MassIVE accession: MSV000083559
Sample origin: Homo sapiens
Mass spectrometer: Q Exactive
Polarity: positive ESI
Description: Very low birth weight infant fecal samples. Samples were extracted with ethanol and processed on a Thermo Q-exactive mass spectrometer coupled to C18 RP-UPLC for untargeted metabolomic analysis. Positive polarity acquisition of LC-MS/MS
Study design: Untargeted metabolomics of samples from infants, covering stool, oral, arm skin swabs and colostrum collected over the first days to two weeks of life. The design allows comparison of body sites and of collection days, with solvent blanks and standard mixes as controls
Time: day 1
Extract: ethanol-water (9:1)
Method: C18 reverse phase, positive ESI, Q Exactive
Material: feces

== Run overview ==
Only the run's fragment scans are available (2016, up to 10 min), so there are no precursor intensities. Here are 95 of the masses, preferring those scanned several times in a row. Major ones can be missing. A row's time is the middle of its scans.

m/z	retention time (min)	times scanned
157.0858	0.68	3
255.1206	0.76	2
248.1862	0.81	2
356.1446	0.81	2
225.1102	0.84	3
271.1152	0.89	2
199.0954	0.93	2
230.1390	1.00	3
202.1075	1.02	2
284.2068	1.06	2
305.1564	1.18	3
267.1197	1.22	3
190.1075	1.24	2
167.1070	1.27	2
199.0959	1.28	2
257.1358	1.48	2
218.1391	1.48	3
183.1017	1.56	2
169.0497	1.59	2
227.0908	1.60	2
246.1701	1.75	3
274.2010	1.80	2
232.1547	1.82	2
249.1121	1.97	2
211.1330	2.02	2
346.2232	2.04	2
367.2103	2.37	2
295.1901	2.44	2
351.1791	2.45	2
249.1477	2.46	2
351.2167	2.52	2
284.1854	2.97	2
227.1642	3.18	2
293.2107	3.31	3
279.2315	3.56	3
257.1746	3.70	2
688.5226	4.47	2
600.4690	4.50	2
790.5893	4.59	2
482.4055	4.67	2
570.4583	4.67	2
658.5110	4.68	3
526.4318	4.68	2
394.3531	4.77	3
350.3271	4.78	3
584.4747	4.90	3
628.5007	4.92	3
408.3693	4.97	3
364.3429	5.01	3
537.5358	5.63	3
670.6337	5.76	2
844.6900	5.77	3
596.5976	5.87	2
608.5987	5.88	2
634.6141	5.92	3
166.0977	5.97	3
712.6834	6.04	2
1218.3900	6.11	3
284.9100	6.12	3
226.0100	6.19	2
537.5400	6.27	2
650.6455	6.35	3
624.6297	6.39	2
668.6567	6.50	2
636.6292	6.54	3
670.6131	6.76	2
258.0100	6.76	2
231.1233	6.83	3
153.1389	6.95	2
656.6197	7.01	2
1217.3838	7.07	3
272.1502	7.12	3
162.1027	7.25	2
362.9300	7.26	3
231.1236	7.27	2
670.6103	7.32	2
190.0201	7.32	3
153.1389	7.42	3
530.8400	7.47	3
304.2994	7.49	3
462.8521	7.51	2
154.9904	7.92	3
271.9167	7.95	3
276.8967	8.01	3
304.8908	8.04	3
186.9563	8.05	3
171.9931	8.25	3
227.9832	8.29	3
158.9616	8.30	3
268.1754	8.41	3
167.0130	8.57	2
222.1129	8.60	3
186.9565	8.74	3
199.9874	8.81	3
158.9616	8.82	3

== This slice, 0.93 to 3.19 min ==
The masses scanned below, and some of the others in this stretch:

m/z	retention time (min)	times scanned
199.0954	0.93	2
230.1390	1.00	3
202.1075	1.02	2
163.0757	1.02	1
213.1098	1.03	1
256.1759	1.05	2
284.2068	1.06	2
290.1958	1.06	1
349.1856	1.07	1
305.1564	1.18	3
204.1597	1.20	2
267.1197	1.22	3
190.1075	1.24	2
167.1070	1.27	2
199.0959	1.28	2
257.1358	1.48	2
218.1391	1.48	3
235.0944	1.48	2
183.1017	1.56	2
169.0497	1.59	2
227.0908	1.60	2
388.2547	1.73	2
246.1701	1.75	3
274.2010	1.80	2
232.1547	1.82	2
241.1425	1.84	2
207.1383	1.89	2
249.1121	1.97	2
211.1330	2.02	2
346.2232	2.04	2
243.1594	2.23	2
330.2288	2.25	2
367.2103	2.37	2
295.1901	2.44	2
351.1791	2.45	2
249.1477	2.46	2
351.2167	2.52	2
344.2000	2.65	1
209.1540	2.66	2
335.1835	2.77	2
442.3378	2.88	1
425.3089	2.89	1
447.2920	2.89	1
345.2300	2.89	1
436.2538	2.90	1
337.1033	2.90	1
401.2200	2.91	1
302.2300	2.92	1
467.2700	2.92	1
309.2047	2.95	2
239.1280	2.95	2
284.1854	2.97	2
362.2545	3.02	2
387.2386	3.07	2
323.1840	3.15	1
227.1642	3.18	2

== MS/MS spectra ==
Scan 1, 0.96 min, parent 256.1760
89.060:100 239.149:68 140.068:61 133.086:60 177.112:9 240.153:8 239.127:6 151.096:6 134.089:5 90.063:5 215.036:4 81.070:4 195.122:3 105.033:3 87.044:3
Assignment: Likely pentaethylene glycol, OCCOCCOCCOCCOCCO (C10H22O6, [M+NH4]+). Likely class: Organooxygen compounds.
Candidates for C10H22O6 [M+NH4]+, with the chance of each:
  pentaethylene glycol, OCCOCCOCCOCCOCCO: 81%
  none of these: 19%
Assigned peaks:
  m/z 239.149 C10H23O6+
  m/z 177.112 C8H17O4+ (*CCOCCOCCOCCO)
  m/z 151.096 C6H15O4+ (*OCCOCCOCCO)
  m/z 133.086 C6H13O3+ (*CCOCCOCCO)
  m/z 89.060 C4H9O2+ (*CCOCCO)
  m/z 81.070 C6H9+

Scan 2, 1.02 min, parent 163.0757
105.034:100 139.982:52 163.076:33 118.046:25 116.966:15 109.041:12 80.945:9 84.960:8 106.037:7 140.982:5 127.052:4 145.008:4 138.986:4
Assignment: Ion formula C10H11O2+; adduct and structure open.

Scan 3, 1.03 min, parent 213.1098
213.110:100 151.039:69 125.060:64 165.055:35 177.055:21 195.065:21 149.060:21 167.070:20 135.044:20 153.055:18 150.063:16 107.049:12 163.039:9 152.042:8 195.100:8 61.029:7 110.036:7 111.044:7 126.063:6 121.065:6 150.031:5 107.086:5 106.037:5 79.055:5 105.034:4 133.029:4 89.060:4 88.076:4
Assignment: Best ion formula, uncertain: C9H18NaO4+. The call may need more than this one scan. Much of the strong signal is not assigned to this ion.

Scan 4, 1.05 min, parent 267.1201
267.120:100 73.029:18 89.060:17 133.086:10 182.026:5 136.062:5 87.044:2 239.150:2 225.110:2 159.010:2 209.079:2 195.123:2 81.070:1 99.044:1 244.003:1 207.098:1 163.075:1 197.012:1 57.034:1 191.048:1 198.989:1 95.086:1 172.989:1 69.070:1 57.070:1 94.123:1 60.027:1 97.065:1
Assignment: Best ion formula, uncertain: C12H20NaO5+. A better scan would help confirm this.
Assigned peaks:
  m/z 267.120 precursor
  m/z 225.110 C10H18NaO4+
  m/z 209.079 C9H14NaO4+
  m/z 195.123 C8H19O5+
  m/z 163.075 C10H11O2+
  m/z 133.086 C6H13O3+
  m/z 99.044 C5H7O2+
  m/z 97.065 C6H9O+
  m/z 95.086 C7H11+
  m/z 89.060 C4H9O2+
  m/z 87.044 C4H7O2+
  m/z 81.070 C6H9+
  m/z 73.029 C3H5O2+
  m/z 69.070 C5H9+
  m/z 57.070 C4H9+
  m/z 57.034 C3H5O+

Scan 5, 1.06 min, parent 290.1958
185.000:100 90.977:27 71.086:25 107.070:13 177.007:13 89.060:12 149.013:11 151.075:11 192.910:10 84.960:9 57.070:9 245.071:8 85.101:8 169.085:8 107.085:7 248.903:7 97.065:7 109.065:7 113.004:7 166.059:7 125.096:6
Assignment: Ion formula C14H28NO5+; adduct and structure open. A better scan would help confirm this. Much of the strong signal is not assigned to this ion.

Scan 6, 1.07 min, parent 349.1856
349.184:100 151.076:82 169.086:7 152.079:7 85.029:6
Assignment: Best ion formula, uncertain: C14H30NaO8+. This ion alone may not settle the call.
Assigned peaks:
  m/z 349.184 precursor
  m/z 169.086 C9H13O3+
  m/z 151.076 C9H11O2+
  m/z 85.029 C4H5O2+

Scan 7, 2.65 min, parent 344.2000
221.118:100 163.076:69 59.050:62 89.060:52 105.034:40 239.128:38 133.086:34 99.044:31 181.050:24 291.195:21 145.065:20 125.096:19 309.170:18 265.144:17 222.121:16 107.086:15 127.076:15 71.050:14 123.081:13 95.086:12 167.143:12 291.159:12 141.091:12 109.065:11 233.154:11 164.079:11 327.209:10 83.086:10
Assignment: Fragments with one fitting formula: 107.086 C8H11+, 95.086 C7H11+, 89.060 C4H9O2+, 83.086 C6H11+, 59.050 C3H7O+.

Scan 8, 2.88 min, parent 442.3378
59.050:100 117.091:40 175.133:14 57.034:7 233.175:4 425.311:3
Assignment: Likely PPG (7), CC(O)COC(C)COC(C)COC(C)COC(C)COC(C)COC(C)CO (C21H44O8, [M+NH4]+). Likely class: Organooxygen compounds.
Candidates for C21H44O8 [M+NH4]+, with the chance of each:
  PPG (7), CC(O)COC(C)COC(C)COC(C)COC(C)COC(C)COC(C)CO: 86%
  CC(O)COCC(C)OCC(C)OCC(C)OCC(C)OCC(C)OCC(C)O: 3%
  none of these: 11%
Assigned peaks:
  m/z 233.175 C12H25O4+
  m/z 175.133 C9H19O3+
  m/z 117.091 C6H13O2+
  m/z 59.050 C3H7O+
  m/z 57.034 C3H5O+

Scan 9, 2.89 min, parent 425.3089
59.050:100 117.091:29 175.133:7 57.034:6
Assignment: Elutes with scan 8, and together they fit one molecule, C21H44O8, as [M+NH4]+ there and [M+H]+ here. PPG (7), C21H44O8, [M+H]+, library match (level 2). SMILES CC(O)COC(C)COC(C)COC(C)COC(C)COC(C)COC(C)CO Isomers are not excluded. Compound class: Organooxygen compounds.
Assigned peaks:
  m/z 175.133 C9H19O3+
  m/z 117.091 C6H13O2+
  m/z 59.050 C3H7O+
  m/z 57.034 C3H5O+

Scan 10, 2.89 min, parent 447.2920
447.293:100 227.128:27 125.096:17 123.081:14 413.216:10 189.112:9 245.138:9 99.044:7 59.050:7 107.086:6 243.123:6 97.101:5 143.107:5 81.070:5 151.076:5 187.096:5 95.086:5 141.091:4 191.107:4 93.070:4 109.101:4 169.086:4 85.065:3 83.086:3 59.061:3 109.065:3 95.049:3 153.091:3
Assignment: Comes out with scan 8, and the two masses fit one molecule, C21H44O8, as [M+NH4]+ there and [M+Na]+ here. [M+Na]+ of C21H44O8; best candidate, uncertain: PPG (7), CC(O)COC(C)COC(C)COC(C)COC(C)COC(C)COC(C)CO. Likely class: Organooxygen compounds. This ion alone may not settle the call.
Assigned peaks:
  m/z 447.293 precursor
  m/z 243.123 C12H19O5+
  m/z 227.128 C12H19O4+
  m/z 191.107 C12H15O2+
  m/z 189.112 C9H17O4+
  m/z 187.096 C9H15O4+
  m/z 169.086 C9H13O3+
  m/z 153.091 C9H13O2+
  m/z 151.076 C9H11O2+
  m/z 143.107 C8H15O2+
  m/z 141.091 C8H13O2+
  m/z 125.096 C8H13O+
  m/z 123.081 C8H11O+
  m/z 109.101 C8H13+
  m/z 109.065 C7H9O+
  m/z 107.086 C8H11+
  m/z 99.044 C5H7O2+
  m/z 97.101 C7H13+
  m/z 95.086 C7H11+
  m/z 95.049 C6H7O+
  m/z 93.070 C7H9+
  m/z 85.065 C5H9O+
  m/z 83.086 C6H11+
  m/z 81.070 C6H9+
  m/z 59.050 C3H7O+

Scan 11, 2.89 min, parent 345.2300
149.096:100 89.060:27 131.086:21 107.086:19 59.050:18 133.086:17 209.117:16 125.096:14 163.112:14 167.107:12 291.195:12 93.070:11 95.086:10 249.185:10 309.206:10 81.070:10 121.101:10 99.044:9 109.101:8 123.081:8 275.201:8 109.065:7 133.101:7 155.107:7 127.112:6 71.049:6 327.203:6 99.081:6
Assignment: Best ion formula, uncertain: C18H33O6+. This ion alone may not settle the call.
Assigned peaks:
  m/z 309.206 C18H29O4+
  m/z 291.195 C18H27O3+
  m/z 249.185 C16H25O2+
  m/z 167.107 C10H15O2+
  m/z 163.112 C11H15O+
  m/z 155.107 C9H15O2+
  m/z 149.096 C10H13O+
  m/z 133.101 C10H13+
  m/z 133.086 C6H13O3+
  m/z 131.086 C10H11+
  m/z 127.112 C8H15O+
  m/z 125.096 C8H13O+
  m/z 123.081 C8H11O+
  m/z 121.101 C9H13+
  m/z 109.101 C8H13+
  m/z 109.065 C7H9O+
  m/z 107.086 C8H11+
  m/z 99.081 C6H11O+
  m/z 99.044 C5H7O2+
  m/z 95.086 C7H11+
  m/z 93.070 C7H9+
  m/z 89.060 C4H9O2+
  m/z 81.070 C6H9+
  m/z 71.049 C4H7O+
  m/z 59.050 C3H7O+

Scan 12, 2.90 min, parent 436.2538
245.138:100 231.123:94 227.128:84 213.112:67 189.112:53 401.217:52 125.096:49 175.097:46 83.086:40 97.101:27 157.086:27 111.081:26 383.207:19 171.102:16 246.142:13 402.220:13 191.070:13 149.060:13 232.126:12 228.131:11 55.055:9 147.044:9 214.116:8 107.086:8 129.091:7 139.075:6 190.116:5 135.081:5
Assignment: Best ion formula, uncertain: C20H38NO9+.
Assigned peaks:
  m/z 401.217 C20H33O8+
  m/z 383.207 C20H31O7+
  m/z 245.138 C12H21O5+
  m/z 231.123 C11H19O5+
  m/z 227.128 C12H19O4+
  m/z 213.112 C11H17O4+
  m/z 191.070 C11H11O3+
  m/z 189.112 C9H17O4+
  m/z 175.097 C8H15O4+
  m/z 171.102 C9H15O3+
  m/z 157.086 C8H13O3+
  m/z 149.060 C9H9O2+
  m/z 147.044 C9H7O2+
  m/z 139.075 C8H11O2+
  m/z 135.081 C9H11O+
  m/z 129.091 C7H13O2+
  m/z 125.096 C8H13O+
  m/z 111.081 C7H11O+
  m/z 107.086 C8H11+
  m/z 97.101 C7H13+
  m/z 83.086 C6H11+
  m/z 55.055 C4H7+

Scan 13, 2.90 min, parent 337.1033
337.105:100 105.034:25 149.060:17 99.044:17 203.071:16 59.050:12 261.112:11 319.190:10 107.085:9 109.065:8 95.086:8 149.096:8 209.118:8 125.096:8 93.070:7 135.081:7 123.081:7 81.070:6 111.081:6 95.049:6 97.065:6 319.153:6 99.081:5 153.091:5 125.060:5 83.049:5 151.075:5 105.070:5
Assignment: Fragments with one fitting formula: 107.085 C8H11+, 105.070 C8H9+, 95.086 C7H11+, 93.070 C7H9+, 81.070 C6H9+, 59.050 C3H7O+. Tentative formulas, best first: C15H17N2O7+, score 0.29.

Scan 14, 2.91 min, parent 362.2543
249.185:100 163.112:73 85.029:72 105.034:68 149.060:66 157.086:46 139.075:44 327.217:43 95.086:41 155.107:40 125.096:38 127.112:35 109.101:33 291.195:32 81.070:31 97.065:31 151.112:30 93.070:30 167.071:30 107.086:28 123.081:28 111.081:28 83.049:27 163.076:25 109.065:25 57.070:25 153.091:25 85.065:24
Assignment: Ion C18H36NO6+, likely [M+NH4]+ of C18H32O6; structure open.
Assigned peaks:
  m/z 327.217 C18H31O5+
  m/z 291.195 C18H27O3+
  m/z 249.185 C16H25O2+
  m/z 167.071 C9H11O3+
  m/z 163.112 C11H15O+
  m/z 163.076 C10H11O2+
  m/z 157.086 C8H13O3+
  m/z 155.107 C9H15O2+
  m/z 153.091 C9H13O2+
  m/z 151.112 C10H15O+
  m/z 149.060 C9H9O2+
  m/z 139.075 C8H11O2+
  m/z 127.112 C8H15O+
  m/z 125.096 C8H13O+
  m/z 123.081 C8H11O+
  m/z 111.081 C7H11O+
  m/z 109.101 C8H13+
  m/z 109.065 C7H9O+
  m/z 107.086 C8H11+
  m/z 105.034 C7H5O+
  m/z 97.065 C6H9O+
  m/z 95.086 C7H11+
  m/z 93.070 C7H9+
  m/z 85.065 C5H9O+
  m/z 85.029 C4H5O2+
  m/z 83.049 C5H7O+
  m/z 81.070 C6H9+
  m/z 57.070 C4H9+

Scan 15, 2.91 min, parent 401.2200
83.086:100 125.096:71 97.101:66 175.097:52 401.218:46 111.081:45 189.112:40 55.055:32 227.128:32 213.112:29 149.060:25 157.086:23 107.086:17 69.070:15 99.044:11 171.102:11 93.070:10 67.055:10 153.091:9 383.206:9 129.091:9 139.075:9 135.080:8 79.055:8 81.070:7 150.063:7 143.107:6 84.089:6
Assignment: Best ion formula, uncertain: C20H33O8+.
Assigned peaks:
  m/z 401.218 precursor
  m/z 383.206 C20H31O7+
  m/z 227.128 C12H19O4+
  m/z 213.112 C11H17O4+
  m/z 189.112 C9H17O4+
  m/z 175.097 C8H15O4+
  m/z 171.102 C9H15O3+
  m/z 157.086 C8H13O3+
  m/z 153.091 C9H13O2+
  m/z 149.060 C9H9O2+
  m/z 143.107 C8H15O2+
  m/z 139.075 C8H11O2+
  m/z 135.080 C9H11O+
  m/z 129.091 C7H13O2+
  m/z 125.096 C8H13O+
  m/z 111.081 C7H11O+
  m/z 107.086 C8H11+
  m/z 99.044 C5H7O2+
  m/z 97.101 C7H13+
  m/z 93.070 C7H9+
  m/z 83.086 C6H11+
  m/z 81.070 C6H9+
  m/z 79.055 C6H7+
  m/z 69.070 C5H9+
  m/z 67.055 C5H7+
  m/z 55.055 C4H7+

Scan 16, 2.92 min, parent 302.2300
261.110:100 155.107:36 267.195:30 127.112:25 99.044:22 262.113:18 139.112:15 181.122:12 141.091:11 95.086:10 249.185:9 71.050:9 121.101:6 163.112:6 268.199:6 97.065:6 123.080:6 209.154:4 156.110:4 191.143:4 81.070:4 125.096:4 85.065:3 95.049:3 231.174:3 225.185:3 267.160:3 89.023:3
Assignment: Ion C16H32NO4+, likely [M+NH4]+ of C16H28O4; structure open.
Assigned peaks:
  m/z 267.195 C16H27O3+
  m/z 249.185 C16H25O2+
  m/z 209.154 C13H21O2+
  m/z 163.112 C11H15O+
  m/z 155.107 C9H15O2+
  m/z 141.091 C8H13O2+
  m/z 139.112 C9H15O+
  m/z 127.112 C8H15O+
  m/z 123.080 C8H11O+
  m/z 121.101 C9H13+
  m/z 99.044 C5H7O2+
  m/z 97.065 C6H9O+
  m/z 95.086 C7H11+
  m/z 71.050 C4H7O+

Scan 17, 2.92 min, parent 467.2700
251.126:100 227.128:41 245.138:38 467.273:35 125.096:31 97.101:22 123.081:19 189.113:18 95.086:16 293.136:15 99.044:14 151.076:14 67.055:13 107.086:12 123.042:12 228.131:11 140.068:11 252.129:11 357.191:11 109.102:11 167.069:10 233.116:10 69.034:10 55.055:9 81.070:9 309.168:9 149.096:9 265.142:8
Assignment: Fragments with one fitting formula: 109.102 C8H13+, 107.086 C8H11+, 97.101 C7H13+, 95.086 C7H11+, 81.070 C6H9+, 69.034 C4H5O+, 67.055 C5H7+, 55.055 C4H7+.

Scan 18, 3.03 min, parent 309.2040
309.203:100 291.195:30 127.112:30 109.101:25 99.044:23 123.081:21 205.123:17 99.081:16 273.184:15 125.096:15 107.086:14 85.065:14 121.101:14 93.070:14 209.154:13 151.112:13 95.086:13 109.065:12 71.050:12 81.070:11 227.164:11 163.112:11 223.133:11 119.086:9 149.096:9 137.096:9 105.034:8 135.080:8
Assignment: Comes out with scan 14, and the two masses fit one molecule, C18H32O6, as [M+NH4]+ there and [M+H-2H2O]+ here. Without that clue: Losses from the precursor: H2O to 291.195, 2 H2O to 273.184. Tentative formulas, best first: C18H29O4+, score 0.77; C16H30NaO4+, score 0.18. If C18H29O4+: assigned product ions: 291.195 C18H27O3+, 273.184 C18H25O2+, 227.164 C13H23O3+, 223.133 C13H19O3+, 209.154 C13H21O2+, 205.123 C13H17O2+, 163.112 C11H15O+, 151.112 C10H15O+, 149.096 C10H13O+, 137.096 C9H13O+, 135.080 C9H11O+, 127.112 C8H15O+, 125.096 C8H13O+, 123.081 C8H11O+, 121.101 C9H13+, 119.086 C9H11+, 109.101 C8H13+, 109.065 C7H9O+, 107.086 C8H11+, 105.034 C7H5O+, 99.081 C6H11O+, 99.044 C5H7O2+, 95.086 C7H11+, 93.070 C7H9+, 85.065 C5H9O+, 81.070 C6H9+, 71.050 C4H7O+.

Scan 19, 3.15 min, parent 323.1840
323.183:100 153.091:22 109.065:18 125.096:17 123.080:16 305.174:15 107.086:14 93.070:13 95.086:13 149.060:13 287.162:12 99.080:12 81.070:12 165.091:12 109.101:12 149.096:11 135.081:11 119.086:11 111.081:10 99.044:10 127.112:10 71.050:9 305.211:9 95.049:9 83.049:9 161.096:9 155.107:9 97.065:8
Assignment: Best ion formula, uncertain: C18H27O5+. A better scan would help confirm this.
Assigned peaks:
  m/z 323.183 precursor
  m/z 305.174 C18H25O4+
  m/z 165.091 C10H13O2+
  m/z 161.096 C11H13O+
  m/z 155.107 C9H15O2+
  m/z 153.091 C9H13O2+
  m/z 149.096 C10H13O+
  m/z 149.060 C9H9O2+
  m/z 135.081 C9H11O+
  m/z 127.112 C8H15O+
  m/z 125.096 C8H13O+
  m/z 123.080 C8H11O+
  m/z 119.086 C9H11+
  m/z 111.081 C7H11O+
  m/z 109.101 C8H13+
  m/z 109.065 C7H9O+
  m/z 107.086 C8H11+
  m/z 99.080 C6H11O+
  m/z 99.044 C5H7O2+
  m/z 97.065 C6H9O+
  m/z 95.086 C7H11+
  m/z 95.049 C6H7O+
  m/z 93.070 C7H9+
  m/z 83.049 C5H7O+
  m/z 81.070 C6H9+
  m/z 71.050 C4H7O+

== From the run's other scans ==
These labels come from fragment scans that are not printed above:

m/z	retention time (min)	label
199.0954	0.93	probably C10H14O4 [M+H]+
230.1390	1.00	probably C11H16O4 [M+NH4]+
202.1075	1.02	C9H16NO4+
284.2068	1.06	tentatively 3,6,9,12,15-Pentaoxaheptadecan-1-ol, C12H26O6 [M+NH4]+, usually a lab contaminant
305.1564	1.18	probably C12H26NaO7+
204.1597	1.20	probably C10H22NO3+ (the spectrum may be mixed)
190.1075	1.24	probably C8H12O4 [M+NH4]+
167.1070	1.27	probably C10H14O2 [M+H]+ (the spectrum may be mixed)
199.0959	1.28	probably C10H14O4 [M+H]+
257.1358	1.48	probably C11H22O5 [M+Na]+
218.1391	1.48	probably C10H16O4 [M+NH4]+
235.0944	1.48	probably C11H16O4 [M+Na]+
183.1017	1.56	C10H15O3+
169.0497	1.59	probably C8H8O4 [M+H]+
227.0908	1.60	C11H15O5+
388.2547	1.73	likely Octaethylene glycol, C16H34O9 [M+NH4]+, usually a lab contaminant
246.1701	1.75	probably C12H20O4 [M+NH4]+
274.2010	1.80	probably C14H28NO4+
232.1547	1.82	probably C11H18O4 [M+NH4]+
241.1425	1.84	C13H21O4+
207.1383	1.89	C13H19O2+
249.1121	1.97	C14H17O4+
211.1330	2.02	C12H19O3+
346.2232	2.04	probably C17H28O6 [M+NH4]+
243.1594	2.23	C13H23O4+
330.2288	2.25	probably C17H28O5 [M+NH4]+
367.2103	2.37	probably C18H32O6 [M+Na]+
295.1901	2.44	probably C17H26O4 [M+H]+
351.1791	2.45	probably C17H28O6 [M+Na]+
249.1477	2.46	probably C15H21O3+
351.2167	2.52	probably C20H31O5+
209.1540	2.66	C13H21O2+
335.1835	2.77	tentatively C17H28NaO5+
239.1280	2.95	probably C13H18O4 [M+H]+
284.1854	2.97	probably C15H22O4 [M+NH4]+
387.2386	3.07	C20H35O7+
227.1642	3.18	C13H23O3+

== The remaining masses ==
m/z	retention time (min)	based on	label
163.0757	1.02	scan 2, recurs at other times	probably C10H11O2+ (perhaps background, or a peak's tail)
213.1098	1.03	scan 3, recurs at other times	tentatively C9H18NaO4+ (the spectrum may be mixed) (perhaps background, or a peak's tail)
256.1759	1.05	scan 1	likely pentaethylene glycol, C10H22O6 [M+NH4]+, usually a lab contaminant
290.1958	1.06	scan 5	probably C14H28NO5+ (the spectrum may be mixed)
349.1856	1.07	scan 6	tentatively C14H30NaO8+
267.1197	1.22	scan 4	tentatively C12H20NaO5+
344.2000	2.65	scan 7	unlabelled
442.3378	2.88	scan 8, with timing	probably [M+NH4]+ of the molecule that gives 425.3089 (putatively PPG (7)), usually a lab contaminant
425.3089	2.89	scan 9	putatively PPG (7), C21H44O8 [M+H]+, usually a lab contaminant
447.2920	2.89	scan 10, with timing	probably [M+Na]+ of the molecule that gives 425.3089 (putatively PPG (7)), usually a lab contaminant
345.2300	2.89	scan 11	tentatively C18H33O6+
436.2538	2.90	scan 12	tentatively C20H38NO9+
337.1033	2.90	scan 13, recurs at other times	unlabelled (perhaps background, or a peak's tail)
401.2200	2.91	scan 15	tentatively C20H33O8+
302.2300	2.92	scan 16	probably C16H28O4 [M+NH4]+
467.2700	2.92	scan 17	unlabelled
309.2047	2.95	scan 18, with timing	probably [M+H-2H2O]+ of the molecule that gives 362.2545 (C18H32O6)
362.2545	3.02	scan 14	probably C18H32O6 [M+NH4]+
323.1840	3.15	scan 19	tentatively C18H27O5+

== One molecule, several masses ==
- At 2.89 min, 3 masses probably come from one molecule, putatively PPG (7) (C21H44O8), usually a lab contaminant: 425.3089 [M+H]+, 447.2920 [M+Na]+ and 442.3378 [M+NH4]+.
- At 3.02 min, 2 masses probably come from one molecule, C18H32O6: 362.2545 [M+NH4]+ and 309.2047 [M+H-2H2O]+.